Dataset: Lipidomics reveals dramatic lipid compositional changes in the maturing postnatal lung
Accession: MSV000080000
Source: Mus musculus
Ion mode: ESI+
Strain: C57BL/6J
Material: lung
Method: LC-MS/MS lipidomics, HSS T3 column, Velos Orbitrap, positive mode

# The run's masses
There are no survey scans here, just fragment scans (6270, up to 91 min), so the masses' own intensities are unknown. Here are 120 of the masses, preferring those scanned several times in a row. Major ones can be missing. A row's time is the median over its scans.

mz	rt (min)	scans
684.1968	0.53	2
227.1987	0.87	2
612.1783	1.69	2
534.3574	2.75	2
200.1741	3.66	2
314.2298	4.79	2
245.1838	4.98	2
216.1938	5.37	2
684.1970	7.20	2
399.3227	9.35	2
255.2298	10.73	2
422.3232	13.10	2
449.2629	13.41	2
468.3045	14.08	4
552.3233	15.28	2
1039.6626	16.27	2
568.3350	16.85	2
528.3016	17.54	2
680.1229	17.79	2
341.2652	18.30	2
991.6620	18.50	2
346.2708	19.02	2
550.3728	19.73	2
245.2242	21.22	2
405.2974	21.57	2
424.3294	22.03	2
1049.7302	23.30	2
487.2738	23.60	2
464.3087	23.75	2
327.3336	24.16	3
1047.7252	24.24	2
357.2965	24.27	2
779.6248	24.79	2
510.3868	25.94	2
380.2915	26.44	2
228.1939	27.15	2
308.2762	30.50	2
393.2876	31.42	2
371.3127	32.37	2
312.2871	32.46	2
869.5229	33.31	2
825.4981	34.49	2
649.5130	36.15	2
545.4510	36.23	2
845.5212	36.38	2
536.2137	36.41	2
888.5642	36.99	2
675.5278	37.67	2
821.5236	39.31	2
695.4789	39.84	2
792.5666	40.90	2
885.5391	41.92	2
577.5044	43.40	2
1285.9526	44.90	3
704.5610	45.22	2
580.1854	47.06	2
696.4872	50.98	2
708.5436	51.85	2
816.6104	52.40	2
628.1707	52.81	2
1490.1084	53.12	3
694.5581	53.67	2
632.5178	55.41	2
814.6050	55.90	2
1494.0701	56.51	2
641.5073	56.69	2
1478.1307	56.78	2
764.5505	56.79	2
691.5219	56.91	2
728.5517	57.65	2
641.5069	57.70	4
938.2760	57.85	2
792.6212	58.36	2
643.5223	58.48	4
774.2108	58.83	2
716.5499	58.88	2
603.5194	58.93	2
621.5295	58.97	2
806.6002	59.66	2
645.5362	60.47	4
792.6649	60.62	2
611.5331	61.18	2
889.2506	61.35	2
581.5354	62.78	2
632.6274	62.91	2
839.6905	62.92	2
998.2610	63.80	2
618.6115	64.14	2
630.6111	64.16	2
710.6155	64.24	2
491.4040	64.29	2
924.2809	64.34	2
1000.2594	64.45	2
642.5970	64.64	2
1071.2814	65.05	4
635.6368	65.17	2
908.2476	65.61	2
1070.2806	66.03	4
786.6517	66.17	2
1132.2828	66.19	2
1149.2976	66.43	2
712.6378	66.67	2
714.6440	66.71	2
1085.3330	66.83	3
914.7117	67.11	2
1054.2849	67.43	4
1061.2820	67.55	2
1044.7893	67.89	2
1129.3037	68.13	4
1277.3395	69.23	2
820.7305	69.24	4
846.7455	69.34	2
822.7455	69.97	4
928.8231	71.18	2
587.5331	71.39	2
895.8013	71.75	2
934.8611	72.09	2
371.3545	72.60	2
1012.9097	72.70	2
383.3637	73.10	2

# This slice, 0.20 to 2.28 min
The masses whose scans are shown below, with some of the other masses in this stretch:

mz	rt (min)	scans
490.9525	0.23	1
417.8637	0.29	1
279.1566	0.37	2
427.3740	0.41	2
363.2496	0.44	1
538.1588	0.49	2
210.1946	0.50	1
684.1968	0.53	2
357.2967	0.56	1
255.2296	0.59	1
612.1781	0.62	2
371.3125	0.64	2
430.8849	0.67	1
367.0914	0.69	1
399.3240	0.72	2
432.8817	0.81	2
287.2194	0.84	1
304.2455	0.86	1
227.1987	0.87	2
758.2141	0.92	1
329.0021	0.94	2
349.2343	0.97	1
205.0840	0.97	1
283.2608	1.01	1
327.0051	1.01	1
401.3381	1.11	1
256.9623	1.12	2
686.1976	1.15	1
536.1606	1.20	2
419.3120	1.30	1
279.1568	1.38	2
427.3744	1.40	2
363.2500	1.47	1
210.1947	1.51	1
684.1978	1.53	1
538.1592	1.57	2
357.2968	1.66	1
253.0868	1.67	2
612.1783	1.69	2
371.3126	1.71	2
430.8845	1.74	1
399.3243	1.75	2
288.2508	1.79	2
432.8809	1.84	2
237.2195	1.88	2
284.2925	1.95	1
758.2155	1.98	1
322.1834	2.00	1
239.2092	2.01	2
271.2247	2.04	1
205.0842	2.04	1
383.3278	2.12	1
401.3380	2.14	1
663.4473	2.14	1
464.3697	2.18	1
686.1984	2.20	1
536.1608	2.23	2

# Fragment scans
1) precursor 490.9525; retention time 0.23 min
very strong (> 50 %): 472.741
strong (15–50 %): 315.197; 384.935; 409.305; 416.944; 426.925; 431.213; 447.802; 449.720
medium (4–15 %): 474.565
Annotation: Reads as inorganic or metal-containing ion.

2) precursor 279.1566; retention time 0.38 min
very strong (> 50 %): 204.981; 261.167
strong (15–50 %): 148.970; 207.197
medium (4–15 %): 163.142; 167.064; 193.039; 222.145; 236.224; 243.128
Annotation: Ion formula C16H23O4+; adduct and structure open. This scan alone may not settle the call. Some main peaks are unassigned, so the spectrum may be mixed.

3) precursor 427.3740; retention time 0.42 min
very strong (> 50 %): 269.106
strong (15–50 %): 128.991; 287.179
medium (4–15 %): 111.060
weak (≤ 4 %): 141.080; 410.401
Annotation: Ion formula C26H51O4+; adduct and structure open. This scan alone may not settle the call. Some main peaks are unassigned, so the spectrum may be mixed.

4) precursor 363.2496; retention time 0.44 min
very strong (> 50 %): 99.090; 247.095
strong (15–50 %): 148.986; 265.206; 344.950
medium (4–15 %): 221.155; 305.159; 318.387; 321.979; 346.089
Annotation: Tentative composition C22H35O4+. Some main peaks are unassigned, so the spectrum may be mixed.

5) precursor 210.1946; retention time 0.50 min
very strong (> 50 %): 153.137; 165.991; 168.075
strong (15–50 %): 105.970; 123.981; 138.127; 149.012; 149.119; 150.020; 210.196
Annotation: Tentative composition C12H24N3+. The call may need more than this one scan.

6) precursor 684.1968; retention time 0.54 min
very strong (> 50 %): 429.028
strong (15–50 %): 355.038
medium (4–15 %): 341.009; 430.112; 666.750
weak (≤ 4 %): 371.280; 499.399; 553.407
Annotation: Reads as siloxane background ion. This scan alone may not settle the call.

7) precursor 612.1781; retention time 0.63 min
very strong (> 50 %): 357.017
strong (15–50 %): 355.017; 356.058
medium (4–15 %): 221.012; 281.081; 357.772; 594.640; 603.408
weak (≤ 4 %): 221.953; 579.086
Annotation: Reads as siloxane background ion. This scan alone may not settle the call.

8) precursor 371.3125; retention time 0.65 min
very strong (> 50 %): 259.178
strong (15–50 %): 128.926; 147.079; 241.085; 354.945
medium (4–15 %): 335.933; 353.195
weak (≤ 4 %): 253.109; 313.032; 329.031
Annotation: Ion formula C22H43O4+; adduct and structure open. This scan alone may not settle the call. Some main peaks are unassigned, so the spectrum may be mixed.

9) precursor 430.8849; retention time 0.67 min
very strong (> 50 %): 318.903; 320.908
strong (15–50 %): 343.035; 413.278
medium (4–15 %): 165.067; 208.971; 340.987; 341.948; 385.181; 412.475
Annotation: Reads as inorganic or metal-containing ion. This scan alone may not settle the call.

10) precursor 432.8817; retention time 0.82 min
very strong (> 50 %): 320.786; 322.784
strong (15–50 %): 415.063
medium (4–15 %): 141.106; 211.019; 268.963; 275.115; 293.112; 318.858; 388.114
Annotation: Reads as inorganic or metal-containing ion. This scan alone may not settle the call.

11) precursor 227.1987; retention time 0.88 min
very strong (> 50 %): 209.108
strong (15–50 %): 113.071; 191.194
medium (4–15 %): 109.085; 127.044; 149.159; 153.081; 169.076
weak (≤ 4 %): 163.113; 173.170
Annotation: Ion formula C14H27O2+; adduct and structure open. This scan alone may not settle the call. Some main peaks are unassigned, so the spectrum may be mixed.

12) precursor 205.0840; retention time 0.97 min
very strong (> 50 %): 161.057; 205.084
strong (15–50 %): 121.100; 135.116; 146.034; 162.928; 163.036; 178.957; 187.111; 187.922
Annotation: Tentative composition C12H13O3+. The call may need more than this one scan.

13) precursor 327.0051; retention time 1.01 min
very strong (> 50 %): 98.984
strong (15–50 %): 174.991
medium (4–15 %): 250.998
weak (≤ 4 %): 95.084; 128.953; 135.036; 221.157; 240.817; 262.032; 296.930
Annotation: Tentative composition C9H19Cl3O4P+.

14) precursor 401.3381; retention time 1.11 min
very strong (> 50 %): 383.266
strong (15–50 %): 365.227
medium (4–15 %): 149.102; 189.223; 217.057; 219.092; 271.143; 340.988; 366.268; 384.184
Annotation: Tentative composition C27H45O2+. This scan alone may not settle the call. Some main peaks are unassigned, so the spectrum may be mixed.

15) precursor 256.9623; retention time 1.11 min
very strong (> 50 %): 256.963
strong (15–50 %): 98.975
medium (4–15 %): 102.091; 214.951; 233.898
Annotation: Reads as inorganic or metal-containing ion.

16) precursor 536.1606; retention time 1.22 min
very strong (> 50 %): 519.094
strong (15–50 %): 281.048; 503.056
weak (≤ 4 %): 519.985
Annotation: Reads as siloxane background ion. This scan alone may not settle the call.

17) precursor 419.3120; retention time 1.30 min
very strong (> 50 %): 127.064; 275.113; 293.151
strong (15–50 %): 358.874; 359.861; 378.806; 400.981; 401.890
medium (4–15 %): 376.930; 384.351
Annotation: Tentative composition C26H43O4+. Some main peaks are unassigned, so the spectrum may be mixed.

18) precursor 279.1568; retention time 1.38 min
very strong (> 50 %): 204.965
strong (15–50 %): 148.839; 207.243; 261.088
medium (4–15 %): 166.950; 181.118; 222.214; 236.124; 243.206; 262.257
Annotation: Tentative composition C16H23O4+. This scan alone may not settle the call. Some main peaks are unassigned, so the spectrum may be mixed.

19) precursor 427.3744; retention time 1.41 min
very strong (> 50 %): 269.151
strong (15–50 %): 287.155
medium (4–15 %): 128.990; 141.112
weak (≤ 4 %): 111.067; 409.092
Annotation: Ion formula C26H51O4+; adduct and structure open. This scan alone may not settle the call. Some main peaks are unassigned, so the spectrum may be mixed.

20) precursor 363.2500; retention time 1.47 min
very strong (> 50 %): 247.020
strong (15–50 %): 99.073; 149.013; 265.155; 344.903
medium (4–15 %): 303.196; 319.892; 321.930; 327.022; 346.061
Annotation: Tentative composition C22H35O4+. This scan alone may not settle the call. Some main peaks are unassigned, so the spectrum may be mixed.

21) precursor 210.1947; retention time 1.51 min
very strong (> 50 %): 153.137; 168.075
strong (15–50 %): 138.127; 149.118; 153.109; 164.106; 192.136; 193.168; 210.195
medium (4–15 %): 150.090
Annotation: Tentative composition C12H24N3+.

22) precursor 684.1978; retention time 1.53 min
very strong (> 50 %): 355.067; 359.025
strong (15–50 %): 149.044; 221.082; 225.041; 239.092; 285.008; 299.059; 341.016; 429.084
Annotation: Reads as siloxane background ion.

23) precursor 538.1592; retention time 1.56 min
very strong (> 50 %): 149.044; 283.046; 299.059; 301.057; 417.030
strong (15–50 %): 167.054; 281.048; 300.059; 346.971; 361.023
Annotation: By mass alone: 149.044 C5H9O5+. No formula scored well. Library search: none.

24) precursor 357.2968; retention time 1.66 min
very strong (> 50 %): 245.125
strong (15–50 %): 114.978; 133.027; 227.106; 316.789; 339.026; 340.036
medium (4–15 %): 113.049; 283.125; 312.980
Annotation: Tentative composition C21H41O4+. This scan alone may not settle the call. Some main peaks are unassigned, so the spectrum may be mixed.

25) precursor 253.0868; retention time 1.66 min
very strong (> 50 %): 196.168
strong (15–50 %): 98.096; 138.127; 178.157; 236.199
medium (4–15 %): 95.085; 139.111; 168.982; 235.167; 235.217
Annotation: By mass alone: 139.111 C9H15O+. No formula scored well. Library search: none.

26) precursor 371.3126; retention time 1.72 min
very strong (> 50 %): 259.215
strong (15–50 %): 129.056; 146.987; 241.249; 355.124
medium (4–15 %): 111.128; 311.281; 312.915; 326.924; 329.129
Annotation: Ion formula C22H43O4+; adduct and structure open. This scan alone may not settle the call. Some main peaks are unassigned, so the spectrum may be mixed.

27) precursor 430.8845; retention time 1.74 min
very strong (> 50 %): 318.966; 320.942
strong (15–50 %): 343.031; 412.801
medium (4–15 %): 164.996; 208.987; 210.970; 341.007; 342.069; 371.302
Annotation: Reads as inorganic or metal-containing ion. This scan alone may not settle the call.

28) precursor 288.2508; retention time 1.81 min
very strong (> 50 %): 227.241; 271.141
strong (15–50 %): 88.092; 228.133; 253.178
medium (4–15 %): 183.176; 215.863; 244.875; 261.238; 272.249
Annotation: Tentative composition C16H34NO3+. Some main peaks are unassigned, so the spectrum may be mixed.

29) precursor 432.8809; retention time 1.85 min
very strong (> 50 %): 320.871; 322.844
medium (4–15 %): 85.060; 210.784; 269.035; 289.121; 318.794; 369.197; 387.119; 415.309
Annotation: Reads as inorganic or metal-containing ion. This scan alone may not settle the call.

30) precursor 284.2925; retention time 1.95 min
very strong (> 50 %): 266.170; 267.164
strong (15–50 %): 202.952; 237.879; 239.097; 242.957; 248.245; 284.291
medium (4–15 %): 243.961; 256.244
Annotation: Tentative composition C18H38NO+. Some main peaks are unassigned, so the spectrum may be mixed.

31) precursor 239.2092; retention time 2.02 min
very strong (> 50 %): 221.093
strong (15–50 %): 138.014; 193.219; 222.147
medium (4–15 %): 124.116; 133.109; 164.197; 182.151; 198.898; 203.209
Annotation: Ion formula C14H27N2O+; adduct and structure open. This scan alone may not settle the call. Some main peaks are unassigned, so the spectrum may be mixed.

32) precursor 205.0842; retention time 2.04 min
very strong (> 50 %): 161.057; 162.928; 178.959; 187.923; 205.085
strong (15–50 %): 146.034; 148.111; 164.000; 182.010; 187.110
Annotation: Tentative composition C12H13O3+. The call may need more than this one scan.

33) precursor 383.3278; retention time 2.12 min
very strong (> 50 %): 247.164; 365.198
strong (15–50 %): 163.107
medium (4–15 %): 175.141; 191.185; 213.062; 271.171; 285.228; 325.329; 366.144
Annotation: By mass alone: 163.107 C6H15N2O3+. No formula scored well. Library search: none.

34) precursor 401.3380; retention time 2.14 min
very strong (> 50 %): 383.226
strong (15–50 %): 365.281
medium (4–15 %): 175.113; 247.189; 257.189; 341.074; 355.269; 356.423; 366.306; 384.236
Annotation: Tentative composition C27H45O2+. This scan alone may not settle the call. Some main peaks are unassigned, so the spectrum may be mixed.

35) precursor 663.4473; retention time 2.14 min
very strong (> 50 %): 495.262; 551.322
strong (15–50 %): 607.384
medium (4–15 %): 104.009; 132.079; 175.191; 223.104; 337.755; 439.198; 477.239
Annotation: Likely Tris(2,4-di-tert-butylphenyl)phosphate, CC(C)(C)c1ccc(OP(=O)(Oc2ccc(C(C)(C)C)cc2C(C)(C)C)Oc2ccc(C(C)(C)C)cc2C(C)(C)C)c(C(C)(C)C)c1 or a close isomer (C42H63O4P, [M+H]+).
Assigned peaks: 495.262 = C30H40O4P+
Possible structures for C42H63O4P [M+H]+ (probability): Tris(2,4-di-tert-butylphenyl)phosphate, CC(C)(C)c1ccc(OP(=O)(Oc2ccc(C(C)(C)C)cc2C(C)(C)C)Oc2ccc(C(C)(C)C)cc2C(C)(C)C)c(C(C)(C)C)c1: 39%; tris(3,5-ditert-butylphenyl) phosphate, CC(C)(C)c1cc(OP(=O)(Oc2cc(C(C)(C)C)cc(C(C)(C)C)c2)Oc2cc(C(C)(C)C)cc(C(C)(C)C)c2)cc(C(C)(C)C)c1: 4%; other: 57%

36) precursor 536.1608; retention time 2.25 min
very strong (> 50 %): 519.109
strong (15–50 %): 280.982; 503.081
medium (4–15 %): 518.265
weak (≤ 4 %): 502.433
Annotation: Reads as siloxane background ion. This scan alone may not settle the call.

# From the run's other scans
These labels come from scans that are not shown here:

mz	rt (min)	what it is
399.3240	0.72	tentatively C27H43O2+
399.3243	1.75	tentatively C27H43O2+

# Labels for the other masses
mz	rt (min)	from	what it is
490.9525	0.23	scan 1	probably an inorganic or metal-containing ion
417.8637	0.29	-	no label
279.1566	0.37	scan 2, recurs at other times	probably C16H23O4+ (the spectrum may be mixed) (perhaps background, or a peak's tail)
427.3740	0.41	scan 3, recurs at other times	probably C26H51O4+ (the spectrum may be mixed) (perhaps background, or a peak's tail)
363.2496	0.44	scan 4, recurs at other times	tentatively C22H35O4+ (the spectrum may be mixed) (perhaps background, or a peak's tail)
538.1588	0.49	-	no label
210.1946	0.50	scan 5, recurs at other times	tentatively C12H24N3+ (perhaps background, or a peak's tail)
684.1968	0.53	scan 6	probably a siloxane background ion
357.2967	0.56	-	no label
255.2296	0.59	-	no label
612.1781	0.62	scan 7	probably a siloxane background ion
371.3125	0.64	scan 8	probably C22H43O4+ (the spectrum may be mixed)
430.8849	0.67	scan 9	probably an inorganic or metal-containing ion
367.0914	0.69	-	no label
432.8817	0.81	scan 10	probably an inorganic or metal-containing ion
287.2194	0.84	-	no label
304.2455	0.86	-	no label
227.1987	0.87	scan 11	probably C14H27O2+ (the spectrum may be mixed)
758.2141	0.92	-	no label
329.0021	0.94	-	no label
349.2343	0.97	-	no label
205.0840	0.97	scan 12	tentatively C12H13O3+
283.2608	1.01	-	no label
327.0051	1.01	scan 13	tentatively C9H19Cl3O4P+
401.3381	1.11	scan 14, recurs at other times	tentatively C27H45O2+ (the spectrum may be mixed) (perhaps background, or a peak's tail)
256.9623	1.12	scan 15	probably an inorganic or metal-containing ion
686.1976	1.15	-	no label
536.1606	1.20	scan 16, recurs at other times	probably a siloxane background ion (perhaps background, or a peak's tail)
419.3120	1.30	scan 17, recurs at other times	tentatively C26H43O4+ (the spectrum may be mixed) (perhaps background, or a peak's tail)
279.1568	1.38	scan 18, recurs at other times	tentatively C16H23O4+ (the spectrum may be mixed) (perhaps background, or a peak's tail)
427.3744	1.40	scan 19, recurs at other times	probably C26H51O4+ (the spectrum may be mixed) (perhaps background, or a peak's tail)
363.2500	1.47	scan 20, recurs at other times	tentatively C22H35O4+ (the spectrum may be mixed) (perhaps background, or a peak's tail)
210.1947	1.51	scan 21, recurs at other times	tentatively C12H24N3+ (perhaps background, or a peak's tail)
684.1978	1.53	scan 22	probably a siloxane background ion
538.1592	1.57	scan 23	no label
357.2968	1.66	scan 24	tentatively C21H41O4+ (the spectrum may be mixed)
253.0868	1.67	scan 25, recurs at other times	no label (perhaps background, or a peak's tail)
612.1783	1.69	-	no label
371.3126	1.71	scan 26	probably C22H43O4+ (the spectrum may be mixed)
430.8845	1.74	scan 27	probably an inorganic or metal-containing ion
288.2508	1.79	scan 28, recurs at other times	tentatively C16H34NO3+ (the spectrum may be mixed) (perhaps background, or a peak's tail)
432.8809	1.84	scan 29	probably an inorganic or metal-containing ion
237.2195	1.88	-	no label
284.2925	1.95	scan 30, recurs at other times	tentatively C18H38NO+ (the spectrum may be mixed) (perhaps background, or a peak's tail)
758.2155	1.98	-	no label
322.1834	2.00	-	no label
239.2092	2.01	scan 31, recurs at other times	probably C14H27N2O+ (the spectrum may be mixed) (perhaps background, or a peak's tail)
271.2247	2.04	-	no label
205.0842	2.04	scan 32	tentatively C12H13O3+
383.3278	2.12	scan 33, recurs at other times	no label (perhaps background, or a peak's tail)
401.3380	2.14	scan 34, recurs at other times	tentatively C27H45O2+ (the spectrum may be mixed) (perhaps background, or a peak's tail)
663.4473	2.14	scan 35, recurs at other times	likely Tris(2,4-di-tert-butylphenyl)phosphate or an isomer, C42H63O4P [M+H]+, usually a lab contaminant (perhaps background, or a peak's tail)
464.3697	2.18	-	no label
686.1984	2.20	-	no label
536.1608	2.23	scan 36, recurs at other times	probably a siloxane background ion (perhaps background, or a peak's tail)